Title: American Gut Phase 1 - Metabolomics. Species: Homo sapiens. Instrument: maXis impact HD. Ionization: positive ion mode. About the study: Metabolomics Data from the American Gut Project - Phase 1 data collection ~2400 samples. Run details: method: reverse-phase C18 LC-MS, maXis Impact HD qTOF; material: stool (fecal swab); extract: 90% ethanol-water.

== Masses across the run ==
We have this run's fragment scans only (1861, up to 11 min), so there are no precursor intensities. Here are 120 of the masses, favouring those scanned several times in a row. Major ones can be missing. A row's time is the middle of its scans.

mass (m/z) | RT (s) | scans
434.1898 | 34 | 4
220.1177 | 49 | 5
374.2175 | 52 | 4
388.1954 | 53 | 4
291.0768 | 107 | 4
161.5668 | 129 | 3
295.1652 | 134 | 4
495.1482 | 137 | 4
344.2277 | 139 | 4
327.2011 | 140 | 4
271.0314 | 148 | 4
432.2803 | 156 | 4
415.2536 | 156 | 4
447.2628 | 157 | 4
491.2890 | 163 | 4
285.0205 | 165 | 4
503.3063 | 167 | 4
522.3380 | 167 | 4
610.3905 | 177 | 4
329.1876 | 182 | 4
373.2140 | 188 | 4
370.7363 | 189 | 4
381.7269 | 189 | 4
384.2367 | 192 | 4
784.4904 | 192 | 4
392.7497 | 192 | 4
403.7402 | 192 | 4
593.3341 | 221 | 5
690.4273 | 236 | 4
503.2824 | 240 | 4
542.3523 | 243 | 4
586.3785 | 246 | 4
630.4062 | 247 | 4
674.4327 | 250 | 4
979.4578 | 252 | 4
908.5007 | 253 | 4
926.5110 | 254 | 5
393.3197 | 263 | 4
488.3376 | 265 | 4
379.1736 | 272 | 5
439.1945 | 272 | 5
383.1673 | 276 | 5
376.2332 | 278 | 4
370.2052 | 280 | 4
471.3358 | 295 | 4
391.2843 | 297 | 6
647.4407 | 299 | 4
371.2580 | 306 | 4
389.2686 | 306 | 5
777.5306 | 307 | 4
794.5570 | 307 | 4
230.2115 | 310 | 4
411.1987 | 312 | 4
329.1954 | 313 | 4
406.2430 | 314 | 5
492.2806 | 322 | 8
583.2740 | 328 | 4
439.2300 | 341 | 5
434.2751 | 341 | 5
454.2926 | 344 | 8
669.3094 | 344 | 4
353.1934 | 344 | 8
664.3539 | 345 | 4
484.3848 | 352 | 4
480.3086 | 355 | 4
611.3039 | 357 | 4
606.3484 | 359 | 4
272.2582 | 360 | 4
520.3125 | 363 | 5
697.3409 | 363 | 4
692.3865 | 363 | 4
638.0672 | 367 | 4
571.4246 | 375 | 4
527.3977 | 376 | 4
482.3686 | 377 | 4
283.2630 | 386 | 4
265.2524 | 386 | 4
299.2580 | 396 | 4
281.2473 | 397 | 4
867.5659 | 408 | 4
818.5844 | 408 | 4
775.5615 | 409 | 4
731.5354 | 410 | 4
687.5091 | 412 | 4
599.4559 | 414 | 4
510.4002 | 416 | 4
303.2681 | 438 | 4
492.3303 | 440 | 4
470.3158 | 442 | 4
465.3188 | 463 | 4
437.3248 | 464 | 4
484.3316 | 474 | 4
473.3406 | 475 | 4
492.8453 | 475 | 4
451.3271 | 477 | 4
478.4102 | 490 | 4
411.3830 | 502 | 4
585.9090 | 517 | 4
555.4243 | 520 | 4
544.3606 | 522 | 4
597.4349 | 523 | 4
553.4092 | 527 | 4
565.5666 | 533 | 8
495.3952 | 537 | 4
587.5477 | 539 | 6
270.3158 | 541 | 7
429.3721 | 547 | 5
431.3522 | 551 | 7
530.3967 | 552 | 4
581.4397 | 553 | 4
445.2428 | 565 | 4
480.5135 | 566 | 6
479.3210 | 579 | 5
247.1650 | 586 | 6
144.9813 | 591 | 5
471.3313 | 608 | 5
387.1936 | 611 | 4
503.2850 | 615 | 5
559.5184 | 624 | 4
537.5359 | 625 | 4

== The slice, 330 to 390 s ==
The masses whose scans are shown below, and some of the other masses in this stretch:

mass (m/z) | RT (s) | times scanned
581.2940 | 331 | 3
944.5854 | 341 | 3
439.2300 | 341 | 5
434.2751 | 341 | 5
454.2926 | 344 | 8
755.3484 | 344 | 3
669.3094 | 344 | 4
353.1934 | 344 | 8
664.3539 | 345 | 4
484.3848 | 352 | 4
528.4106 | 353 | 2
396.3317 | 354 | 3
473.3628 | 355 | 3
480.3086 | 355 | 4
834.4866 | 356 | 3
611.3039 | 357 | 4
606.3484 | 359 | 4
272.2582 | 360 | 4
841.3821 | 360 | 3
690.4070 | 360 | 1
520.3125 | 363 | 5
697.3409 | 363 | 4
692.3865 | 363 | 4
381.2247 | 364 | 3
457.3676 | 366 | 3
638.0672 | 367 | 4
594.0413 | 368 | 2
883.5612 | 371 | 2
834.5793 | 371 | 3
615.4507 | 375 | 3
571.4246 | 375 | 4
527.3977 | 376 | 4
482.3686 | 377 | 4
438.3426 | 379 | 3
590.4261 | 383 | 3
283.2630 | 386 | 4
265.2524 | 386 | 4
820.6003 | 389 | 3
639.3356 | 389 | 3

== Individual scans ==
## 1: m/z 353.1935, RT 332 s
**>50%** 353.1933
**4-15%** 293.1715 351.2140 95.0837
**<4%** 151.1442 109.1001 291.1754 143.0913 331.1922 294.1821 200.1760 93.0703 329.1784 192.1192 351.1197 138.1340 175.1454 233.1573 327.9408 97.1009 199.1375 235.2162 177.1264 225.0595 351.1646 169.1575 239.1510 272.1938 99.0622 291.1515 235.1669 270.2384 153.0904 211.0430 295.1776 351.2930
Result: The ion is C17H30NaO6+.
Annotated peaks: m/z 353.1933 precursor; m/z 294.1821 C17H26O4+•; m/z 293.1715 C15H26NaO4+ loss of C2H4O2; m/z 235.1669 C13H24NaO2+ loss of C4H6O4; m/z 177.1264 C12H17O+; m/z 169.1575 C11H21O+ loss of C6H9NaO5; m/z 153.0904 C9H13O2+; m/z 109.1001 C8H13+; m/z 97.1009 C7H13+; m/z 93.0703 C7H9+

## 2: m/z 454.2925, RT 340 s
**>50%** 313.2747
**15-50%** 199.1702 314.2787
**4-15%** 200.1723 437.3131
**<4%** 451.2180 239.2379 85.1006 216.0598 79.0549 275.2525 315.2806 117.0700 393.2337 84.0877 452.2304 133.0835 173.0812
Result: [M+H]+ of LPE 16:0, C21H44NO7P (rule-based lipid annotation).
Annotated peaks: m/z 313.2747 C19H37O3+ loss of C2H8NO4P

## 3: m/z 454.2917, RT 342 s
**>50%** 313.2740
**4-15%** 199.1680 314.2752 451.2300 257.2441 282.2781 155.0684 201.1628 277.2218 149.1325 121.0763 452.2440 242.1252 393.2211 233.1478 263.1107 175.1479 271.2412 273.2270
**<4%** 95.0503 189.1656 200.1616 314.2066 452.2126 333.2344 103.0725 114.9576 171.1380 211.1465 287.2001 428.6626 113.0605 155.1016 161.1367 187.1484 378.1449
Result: Lipid: LPE 16:0 (C21H44NO7P, [M+H]+).
Annotated peaks: m/z 313.2740 C19H37O3+ loss of C2H8NO4P; m/z 282.2781 C18H36NO+ loss of C3H9O6P; m/z 271.2412 C20H31+; m/z 201.1628 C15H21+; m/z 199.1680 C12H23O2+; m/z 175.1479 C13H19+; m/z 149.1325 C11H17+

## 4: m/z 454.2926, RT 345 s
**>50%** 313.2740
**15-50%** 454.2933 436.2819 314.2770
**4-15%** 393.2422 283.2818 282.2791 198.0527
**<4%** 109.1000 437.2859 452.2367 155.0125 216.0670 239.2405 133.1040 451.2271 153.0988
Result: lysophosphatidylethanolamine; LPE 16:0; C21H44NO7P; [M+H]+.
Annotated peaks: m/z 436.2819 C21H43NO6P+ loss of H2O; m/z 313.2740 C19H37O3+ loss of C2H8NO4P; m/z 282.2791 C18H36NO+ loss of C3H9O6P; m/z 198.0527 C5H13NO5P+

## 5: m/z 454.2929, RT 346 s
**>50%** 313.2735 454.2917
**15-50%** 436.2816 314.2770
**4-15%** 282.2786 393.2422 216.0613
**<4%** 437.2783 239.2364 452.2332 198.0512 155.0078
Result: LPE 16:0, C21H44NO7P, [M+H]+; lysophosphatidylethanolamine by its class-specific fragments.
Annotated peaks: m/z 454.2917 precursor; m/z 436.2816 C21H43NO6P+ loss of H2O; m/z 313.2735 C19H37O3+ loss of C2H8NO4P; m/z 282.2786 C18H36NO+ loss of C3H9O6P

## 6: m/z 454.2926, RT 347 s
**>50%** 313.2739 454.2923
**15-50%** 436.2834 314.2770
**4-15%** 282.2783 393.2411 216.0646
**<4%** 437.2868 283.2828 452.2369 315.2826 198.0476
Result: Level 3: LPE 16:0 | C21H44NO7P | [M+H]+. Branching and the place of the chain on the backbone are not determined.
Annotated peaks: m/z 436.2834 C21H43NO6P+ loss of H2O; m/z 393.2411 C19H38O6P+ loss of C2H7NO; m/z 313.2739 C19H37O3+ loss of C2H8NO4P; m/z 282.2783 C18H36NO+ loss of C3H9O6P

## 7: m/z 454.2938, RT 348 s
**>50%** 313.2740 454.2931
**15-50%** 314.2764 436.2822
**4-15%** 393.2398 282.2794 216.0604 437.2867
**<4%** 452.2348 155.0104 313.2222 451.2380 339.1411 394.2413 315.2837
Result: [M+H]+ of LPE 16:0, C21H44NO7P (rule-based lipid annotation).
Annotated peaks: m/z 454.2931 precursor; m/z 436.2822 C21H43NO6P+ loss of H2O; m/z 393.2398 C19H38O6P+ loss of C2H7NO; m/z 313.2740 C19H37O3+ loss of C2H8NO4P; m/z 282.2794 C18H36NO+ loss of C3H9O6P

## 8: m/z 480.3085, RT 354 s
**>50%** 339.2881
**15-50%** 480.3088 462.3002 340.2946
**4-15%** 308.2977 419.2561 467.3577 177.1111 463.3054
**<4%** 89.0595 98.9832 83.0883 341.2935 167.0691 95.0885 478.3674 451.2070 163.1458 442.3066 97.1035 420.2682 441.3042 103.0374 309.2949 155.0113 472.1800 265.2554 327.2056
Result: [M+H]+ of LPE 18:1, C23H46NO7P (rule-based lipid annotation).
Annotated peaks: m/z 480.3088 precursor; m/z 419.2561 C21H40O6P+ loss of C2H7NO; m/z 339.2881 C21H39O3+ loss of C2H8NO4P

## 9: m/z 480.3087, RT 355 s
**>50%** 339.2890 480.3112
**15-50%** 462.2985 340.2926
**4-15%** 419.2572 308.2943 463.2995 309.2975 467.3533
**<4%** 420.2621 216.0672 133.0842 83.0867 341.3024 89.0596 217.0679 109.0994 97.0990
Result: Level 3: LPE 18:1 | C23H46NO7P | [M+H]+.
Annotated peaks: m/z 480.3112 precursor; m/z 462.2985 C23H45NO6P+ loss of H2O; m/z 419.2572 C21H40O6P+ loss of C2H7NO; m/z 339.2890 C21H39O3+ loss of C2H8NO4P; m/z 308.2943 C20H38NO+ loss of C3H9O6P

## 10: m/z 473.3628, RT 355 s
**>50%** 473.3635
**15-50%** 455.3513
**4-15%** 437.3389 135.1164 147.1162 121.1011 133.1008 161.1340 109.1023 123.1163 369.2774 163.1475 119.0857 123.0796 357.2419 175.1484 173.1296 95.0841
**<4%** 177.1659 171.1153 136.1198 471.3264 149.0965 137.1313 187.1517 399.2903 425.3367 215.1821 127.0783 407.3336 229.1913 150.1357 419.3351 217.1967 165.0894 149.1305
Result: The ion is C30H49O4+.
Annotated peaks: m/z 473.3635 precursor; m/z 455.3513 C30H47O3+ loss of H2O; m/z 437.3389 C30H45O2+ loss of 2 H2O; m/z 399.2903 C26H39O3+ loss of C4H10O; m/z 369.2774 C25H37O2+ loss of C5H12O2; m/z 357.2419 C23H33O3+ loss of C7H16O; m/z 175.1484 C13H19+; m/z 163.1475 C12H19+; m/z 149.0965 C10H13O+; m/z 147.1162 C11H15+; m/z 137.1313 C10H17+; m/z 135.1164 C10H15+; m/z 123.1163 C9H15+; m/z 123.0796 C8H11O+; m/z 121.1011 C9H13+; m/z 119.0857 C9H11+

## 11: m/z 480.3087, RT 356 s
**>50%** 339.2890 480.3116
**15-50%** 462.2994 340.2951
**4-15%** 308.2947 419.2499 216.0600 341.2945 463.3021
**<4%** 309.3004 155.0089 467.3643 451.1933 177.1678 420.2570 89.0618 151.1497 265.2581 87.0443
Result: Fragments are those of a lysophosphatidylethanolamine. Mass fits LPE 18:1, C23H46NO7P, as [M+H]+. The chain is known only by its carbons and double bonds.
Annotated peaks: m/z 480.3116 precursor; m/z 462.2994 C23H45NO6P+ loss of H2O; m/z 339.2890 C21H39O3+ loss of C2H8NO4P; m/z 308.2947 C20H38NO+ loss of C3H9O6P

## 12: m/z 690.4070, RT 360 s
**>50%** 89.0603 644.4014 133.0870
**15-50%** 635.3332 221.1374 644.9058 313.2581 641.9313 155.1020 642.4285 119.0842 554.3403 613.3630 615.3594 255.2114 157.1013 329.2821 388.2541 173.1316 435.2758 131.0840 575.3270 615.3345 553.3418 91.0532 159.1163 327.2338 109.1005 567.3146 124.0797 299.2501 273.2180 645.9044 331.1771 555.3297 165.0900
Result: Mass differences fit CH2O2 to 644.4014. By mass alone: 173.1316 C13H17+, 159.1163 C12H15+, 157.1013 C12H13+, 109.1005 C8H13+, 91.0532 C7H7+, 89.0603 C4H9O2+. Possible markers: 91.0532 (benzyl or tropylium), 89.0603 (polyethylene glycol unit). Formula: undetermined. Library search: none.

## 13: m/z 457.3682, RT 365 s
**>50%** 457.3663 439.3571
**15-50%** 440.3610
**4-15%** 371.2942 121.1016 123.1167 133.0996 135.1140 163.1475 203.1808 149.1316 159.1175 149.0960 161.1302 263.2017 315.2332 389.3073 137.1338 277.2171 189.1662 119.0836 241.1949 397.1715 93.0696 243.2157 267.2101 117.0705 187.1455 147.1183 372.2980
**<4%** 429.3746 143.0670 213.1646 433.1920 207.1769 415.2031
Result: The ion is C30H49O3+.
Annotated peaks: m/z 457.3663 precursor; m/z 439.3571 C30H47O2+ loss of H2O; m/z 371.2942 C25H39O2+ loss of C5H10O; m/z 277.2171 C18H29O2+ loss of C12H20O; m/z 267.2101 C20H27+ loss of C10H22O3; m/z 263.2017 C17H27O2+ loss of C13H22O; m/z 241.1949 C18H25+; m/z 213.1646 C16H21+; m/z 163.1475 C12H19+; m/z 159.1175 C12H15+; m/z 149.1316 C11H17+; m/z 149.0960 C10H13O+; m/z 123.1167 C9H15+; m/z 121.1016 C9H13+; m/z 117.0705 C9H9+; m/z 93.0696 C7H9+
Chance of each structure for C30H48O3 [M+H]+: Masticadienolic acid, CC(=CCCC(C)C1CCC2(C)C3=CCC4C(C)(C)C(O)CCC4(C)C3CCC12C)C(=O)O 0.09; Isomangiferolic acid, CC(=CCCC(C)C1CCC2(C)C3CCC4C(C)(C)C(O)CCC45CC35CCC12C)C(=O)O 0.05; Ganoderique acid Z, CC(=CCCC(C)C1CCC2(C)C3=C(CCC12C)C1(C)CCC(O)C(C)(C)C1CC3)C(=O)O 0.04; 3-Hydroxylanost-9(11),24-dien-26-oic acid, CC(=CCCC(C)C1CCC2(C)C3CCC4C(C)(CCC(O)C4(C)C)C3=CCC12C)C(=O)O 0.04; not listed 0.78

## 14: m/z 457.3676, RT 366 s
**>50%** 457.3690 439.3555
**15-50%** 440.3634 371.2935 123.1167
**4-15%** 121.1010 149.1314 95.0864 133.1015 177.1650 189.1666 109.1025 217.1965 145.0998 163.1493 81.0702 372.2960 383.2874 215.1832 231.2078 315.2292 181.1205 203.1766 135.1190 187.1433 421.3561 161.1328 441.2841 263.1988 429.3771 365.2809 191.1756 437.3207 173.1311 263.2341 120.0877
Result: The ion is C30H49O3+.
Annotated peaks: m/z 457.3690 precursor; m/z 440.3634 C30H48O2+•; m/z 439.3555 C30H47O2+ loss of H2O; m/z 371.2935 C25H39O2+ loss of C5H10O; m/z 315.2292 C21H31O2+ loss of C9H18O; m/z 263.1988 C17H27O2+ loss of C13H22O; m/z 173.1311 C13H17+; m/z 161.1328 C12H17+; m/z 149.1314 C11H17+; m/z 123.1167 C9H15+; m/z 121.1010 C9H13+; m/z 81.0702 C6H9+

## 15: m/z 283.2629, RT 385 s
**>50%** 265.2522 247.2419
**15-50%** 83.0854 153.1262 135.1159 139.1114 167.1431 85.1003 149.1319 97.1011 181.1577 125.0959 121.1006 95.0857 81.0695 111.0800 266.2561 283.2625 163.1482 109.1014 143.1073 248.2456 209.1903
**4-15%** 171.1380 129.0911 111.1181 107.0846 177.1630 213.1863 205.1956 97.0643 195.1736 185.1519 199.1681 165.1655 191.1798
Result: The ion is C18H35O2+.
Annotated peaks: m/z 283.2625 precursor; m/z 265.2522 C18H33O+ loss of H2O; m/z 247.2419 C18H31+ loss of 2 H2O; m/z 209.1903 C14H25O+ loss of C4H10O; m/z 205.1956 C15H25+; m/z 199.1681 C12H23O2+ loss of C6H12; m/z 195.1736 C13H23O+ loss of C5H12O; m/z 181.1577 C12H21O+ loss of C6H14O; m/z 171.1380 C10H19O2+ loss of C8H16; m/z 167.1431 C11H19O+ loss of C7H16O; m/z 153.1262 C10H17O+ loss of C8H18O; m/z 149.1319 C11H17+; m/z 143.1073 C8H15O2+ loss of C10H20; m/z 139.1114 C9H15O+ loss of C9H20O; m/z 135.1159 C10H15+; m/z 129.0911 C7H13O2+ loss of C11H22; m/z 125.0959 C8H13O+ loss of C10H22O; m/z 121.1006 C9H13+; m/z 111.0800 C7H11O+ loss of C11H24O; m/z 109.1014 C8H13+ loss of C10H22O2; m/z 107.0846 C8H11+; m/z 97.1011 C7H13+ loss of C11H22O2; m/z 97.0643 C6H9O+ loss of C12H26O; m/z 95.0857 C7H11+ loss of C11H24O2; m/z 85.1003 C6H13+ loss of C12H22O2; m/z 83.0854 C6H11+; m/z 81.0695 C6H9+

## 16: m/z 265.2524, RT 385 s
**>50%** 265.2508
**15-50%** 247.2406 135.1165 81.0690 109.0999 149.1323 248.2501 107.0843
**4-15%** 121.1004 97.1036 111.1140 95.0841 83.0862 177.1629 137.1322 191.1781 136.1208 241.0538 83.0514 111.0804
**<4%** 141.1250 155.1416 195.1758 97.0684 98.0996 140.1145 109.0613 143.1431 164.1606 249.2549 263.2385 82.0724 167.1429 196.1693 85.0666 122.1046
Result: The ion is C18H33O+.
Annotated peaks: m/z 265.2508 precursor; m/z 247.2406 C18H31+ loss of H2O; m/z 191.1781 C14H23+ loss of C4H10O; m/z 177.1629 C13H21+ loss of C5H12O; m/z 167.1429 C11H19O+ loss of C7H14; m/z 149.1323 C11H17+ loss of C7H16O; m/z 143.1431 C9H19O+ loss of C9H14; m/z 137.1322 C10H17+ loss of C8H16O; m/z 135.1165 C10H15+ loss of C8H18O; m/z 121.1004 C9H13+ loss of C9H20O; m/z 111.0804 C7H11O+ loss of C11H22; m/z 83.0862 C6H11+ loss of C12H22O; m/z 81.0690 C6H9+ loss of C12H24O

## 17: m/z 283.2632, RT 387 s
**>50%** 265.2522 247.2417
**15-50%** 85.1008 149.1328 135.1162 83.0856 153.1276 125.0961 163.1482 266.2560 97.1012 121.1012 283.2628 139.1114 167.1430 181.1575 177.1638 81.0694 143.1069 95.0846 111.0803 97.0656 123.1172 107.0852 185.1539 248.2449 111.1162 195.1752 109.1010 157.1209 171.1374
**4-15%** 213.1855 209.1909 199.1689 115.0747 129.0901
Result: The ion is C18H35O2+.
Annotated peaks: m/z 283.2628 precursor; m/z 265.2522 C18H33O+ loss of H2O; m/z 247.2417 C18H31+ loss of 2 H2O; m/z 213.1855 C13H25O2+ loss of C5H10; m/z 209.1909 C14H25O+ loss of C4H10O; m/z 199.1689 C12H23O2+ loss of C6H12; m/z 185.1539 C11H21O2+ loss of C7H14; m/z 181.1575 C12H21O+ loss of C6H14O; m/z 171.1374 C10H19O2+ loss of C8H16; m/z 167.1430 C11H19O+ loss of C7H16O; m/z 153.1276 C10H17O+ loss of C8H18O; m/z 149.1328 C11H17+; m/z 143.1069 C8H15O2+ loss of C10H20; m/z 139.1114 C9H15O+ loss of C9H20O; m/z 135.1162 C10H15+; m/z 129.0901 C7H13O2+ loss of C11H22; m/z 125.0961 C8H13O+ loss of C10H22O; m/z 123.1172 C9H15+ loss of C9H20O2; m/z 121.1012 C9H13+; m/z 115.0747 C6H11O2+ loss of C12H24; m/z 111.1162 C8H15+ loss of C10H20O2; m/z 111.0803 C7H11O+ loss of C11H24O; m/z 109.1010 C8H13+ loss of C10H22O2; m/z 107.0852 C8H11+; m/z 97.1012 C7H13+ loss of C11H22O2; m/z 95.0846 C7H11+ loss of C11H24O2; m/z 85.1008 C6H13+ loss of C12H22O2; m/z 83.0856 C6H11+; m/z 81.0694 C6H9+

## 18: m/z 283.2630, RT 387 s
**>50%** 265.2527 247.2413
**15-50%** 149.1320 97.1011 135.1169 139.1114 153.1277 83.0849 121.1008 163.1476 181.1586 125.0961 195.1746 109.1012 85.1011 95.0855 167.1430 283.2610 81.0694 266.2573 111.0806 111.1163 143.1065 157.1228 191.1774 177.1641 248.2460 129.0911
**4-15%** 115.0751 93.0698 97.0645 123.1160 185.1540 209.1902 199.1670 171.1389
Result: The ion is C18H35O2+.
Annotated peaks: m/z 283.2610 precursor; m/z 265.2527 C18H33O+ loss of H2O; m/z 247.2413 C18H31+ loss of 2 H2O; m/z 209.1902 C14H25O+ loss of C4H10O; m/z 195.1746 C13H23O+ loss of C5H12O; m/z 185.1540 C11H21O2+ loss of C7H14; m/z 181.1586 C12H21O+ loss of C6H14O; m/z 167.1430 C11H19O+ loss of C7H16O; m/z 157.1228 C9H17O2+ loss of C9H18; m/z 153.1277 C10H17O+ loss of C8H18O; m/z 149.1320 C11H17+; m/z 143.1065 C8H15O2+ loss of C10H20; m/z 139.1114 C9H15O+ loss of C9H20O; m/z 135.1169 C10H15+; m/z 129.0911 C7H13O2+ loss of C11H22; m/z 125.0961 C8H13O+ loss of C10H22O; m/z 123.1160 C9H15+ loss of C9H20O2; m/z 121.1008 C9H13+; m/z 115.0751 C6H11O2+ loss of C12H24; m/z 111.1163 C8H15+ loss of C10H20O2; m/z 111.0806 C7H11O+ loss of C11H24O; m/z 109.1012 C8H13+ loss of C10H22O2; m/z 97.1011 C7H13+ loss of C11H22O2; m/z 97.0645 C6H9O+ loss of C12H26O; m/z 95.0855 C7H11+ loss of C11H24O2; m/z 93.0698 C7H9+; m/z 85.1011 C6H13+ loss of C12H22O2; m/z 83.0849 C6H11+; m/z 81.0694 C6H9+

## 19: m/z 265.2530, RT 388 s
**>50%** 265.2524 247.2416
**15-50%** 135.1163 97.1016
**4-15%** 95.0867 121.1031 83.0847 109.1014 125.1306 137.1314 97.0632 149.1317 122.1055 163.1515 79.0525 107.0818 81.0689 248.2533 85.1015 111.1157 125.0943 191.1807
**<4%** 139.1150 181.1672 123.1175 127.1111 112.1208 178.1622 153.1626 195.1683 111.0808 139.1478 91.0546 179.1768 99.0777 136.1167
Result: The ion is C18H33O+. Class: Fatty Acyls.
Annotated peaks: m/z 265.2524 precursor; m/z 247.2416 C18H31+ loss of H2O; m/z 153.1626 C11H21+ loss of C7H12O; m/z 149.1317 C11H17+ loss of C7H16O; m/z 139.1478 C10H19+ loss of C8H14O; m/z 137.1314 C10H17+ loss of C8H16O; m/z 135.1163 C10H15+ loss of C8H18O; m/z 127.1111 C8H15O+ loss of C10H18; m/z 123.1175 C9H15+ loss of C9H18O; m/z 111.1157 C8H15+ loss of C10H18O; m/z 111.0808 C7H11O+ loss of C11H22; m/z 109.1014 C8H13+ loss of C10H20O; m/z 97.1016 C7H13+ loss of C11H20O; m/z 91.0546 C7H7+; m/z 85.1015 C6H13+ loss of C12H20O; m/z 83.0847 C6H11+ loss of C12H22O; m/z 81.0689 C6H9+ loss of C12H24O

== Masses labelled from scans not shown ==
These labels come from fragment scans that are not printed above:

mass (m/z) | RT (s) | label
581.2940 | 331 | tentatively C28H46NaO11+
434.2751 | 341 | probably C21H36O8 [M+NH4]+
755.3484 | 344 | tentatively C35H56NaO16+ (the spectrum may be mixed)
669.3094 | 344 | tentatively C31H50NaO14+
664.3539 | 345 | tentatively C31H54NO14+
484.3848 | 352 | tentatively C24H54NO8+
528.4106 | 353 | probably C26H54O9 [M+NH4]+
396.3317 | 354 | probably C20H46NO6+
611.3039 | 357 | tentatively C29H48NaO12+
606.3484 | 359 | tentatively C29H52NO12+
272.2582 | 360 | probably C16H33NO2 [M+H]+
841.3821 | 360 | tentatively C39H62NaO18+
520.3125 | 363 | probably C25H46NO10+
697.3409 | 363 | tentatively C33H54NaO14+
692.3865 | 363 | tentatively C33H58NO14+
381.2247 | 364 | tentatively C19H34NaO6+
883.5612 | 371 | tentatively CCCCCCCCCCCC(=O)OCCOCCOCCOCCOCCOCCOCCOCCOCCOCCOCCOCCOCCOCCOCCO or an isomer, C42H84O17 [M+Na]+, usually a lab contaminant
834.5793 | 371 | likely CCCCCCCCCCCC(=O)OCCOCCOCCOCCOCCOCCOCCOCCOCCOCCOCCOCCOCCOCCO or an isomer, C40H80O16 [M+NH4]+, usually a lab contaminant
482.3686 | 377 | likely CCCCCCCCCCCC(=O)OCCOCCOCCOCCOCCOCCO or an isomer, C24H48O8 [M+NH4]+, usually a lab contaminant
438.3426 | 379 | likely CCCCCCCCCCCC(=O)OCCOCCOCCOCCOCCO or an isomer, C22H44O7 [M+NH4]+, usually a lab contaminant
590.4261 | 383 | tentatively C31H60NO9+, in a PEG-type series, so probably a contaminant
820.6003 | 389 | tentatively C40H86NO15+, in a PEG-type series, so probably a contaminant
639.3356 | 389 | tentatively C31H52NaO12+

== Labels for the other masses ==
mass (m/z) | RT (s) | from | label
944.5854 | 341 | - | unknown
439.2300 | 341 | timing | probably [M+Na]+ of the molecule that gives 434.2751 (C21H36O8)
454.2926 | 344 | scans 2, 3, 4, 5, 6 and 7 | LPE 16:0, C21H44NO7P [M+H]+
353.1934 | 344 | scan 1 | C17H30NaO6+
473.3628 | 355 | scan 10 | C30H49O4+
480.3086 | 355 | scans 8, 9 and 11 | LPE 18:1, C23H46NO7P [M+H]+
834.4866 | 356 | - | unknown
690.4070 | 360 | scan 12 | unknown
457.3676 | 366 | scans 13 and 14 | C30H49O3+
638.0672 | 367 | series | likely an ethoxylated polymer, in a series with steps of C2H4O
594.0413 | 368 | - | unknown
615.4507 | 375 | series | likely an ethoxylated polymer, in a series with steps of C2H4O
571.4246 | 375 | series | likely an ethoxylated polymer, in a series with steps of C2H4O
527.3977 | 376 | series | likely an ethoxylated polymer, in a series with steps of C2H4O
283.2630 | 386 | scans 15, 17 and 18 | C18H35O2+
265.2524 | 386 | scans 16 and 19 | C18H33O+

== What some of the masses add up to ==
- At 341 s, 2 masses probably come from one molecule, C21H36O8: 434.2751 [M+NH4]+ and 439.2300 [M+Na]+.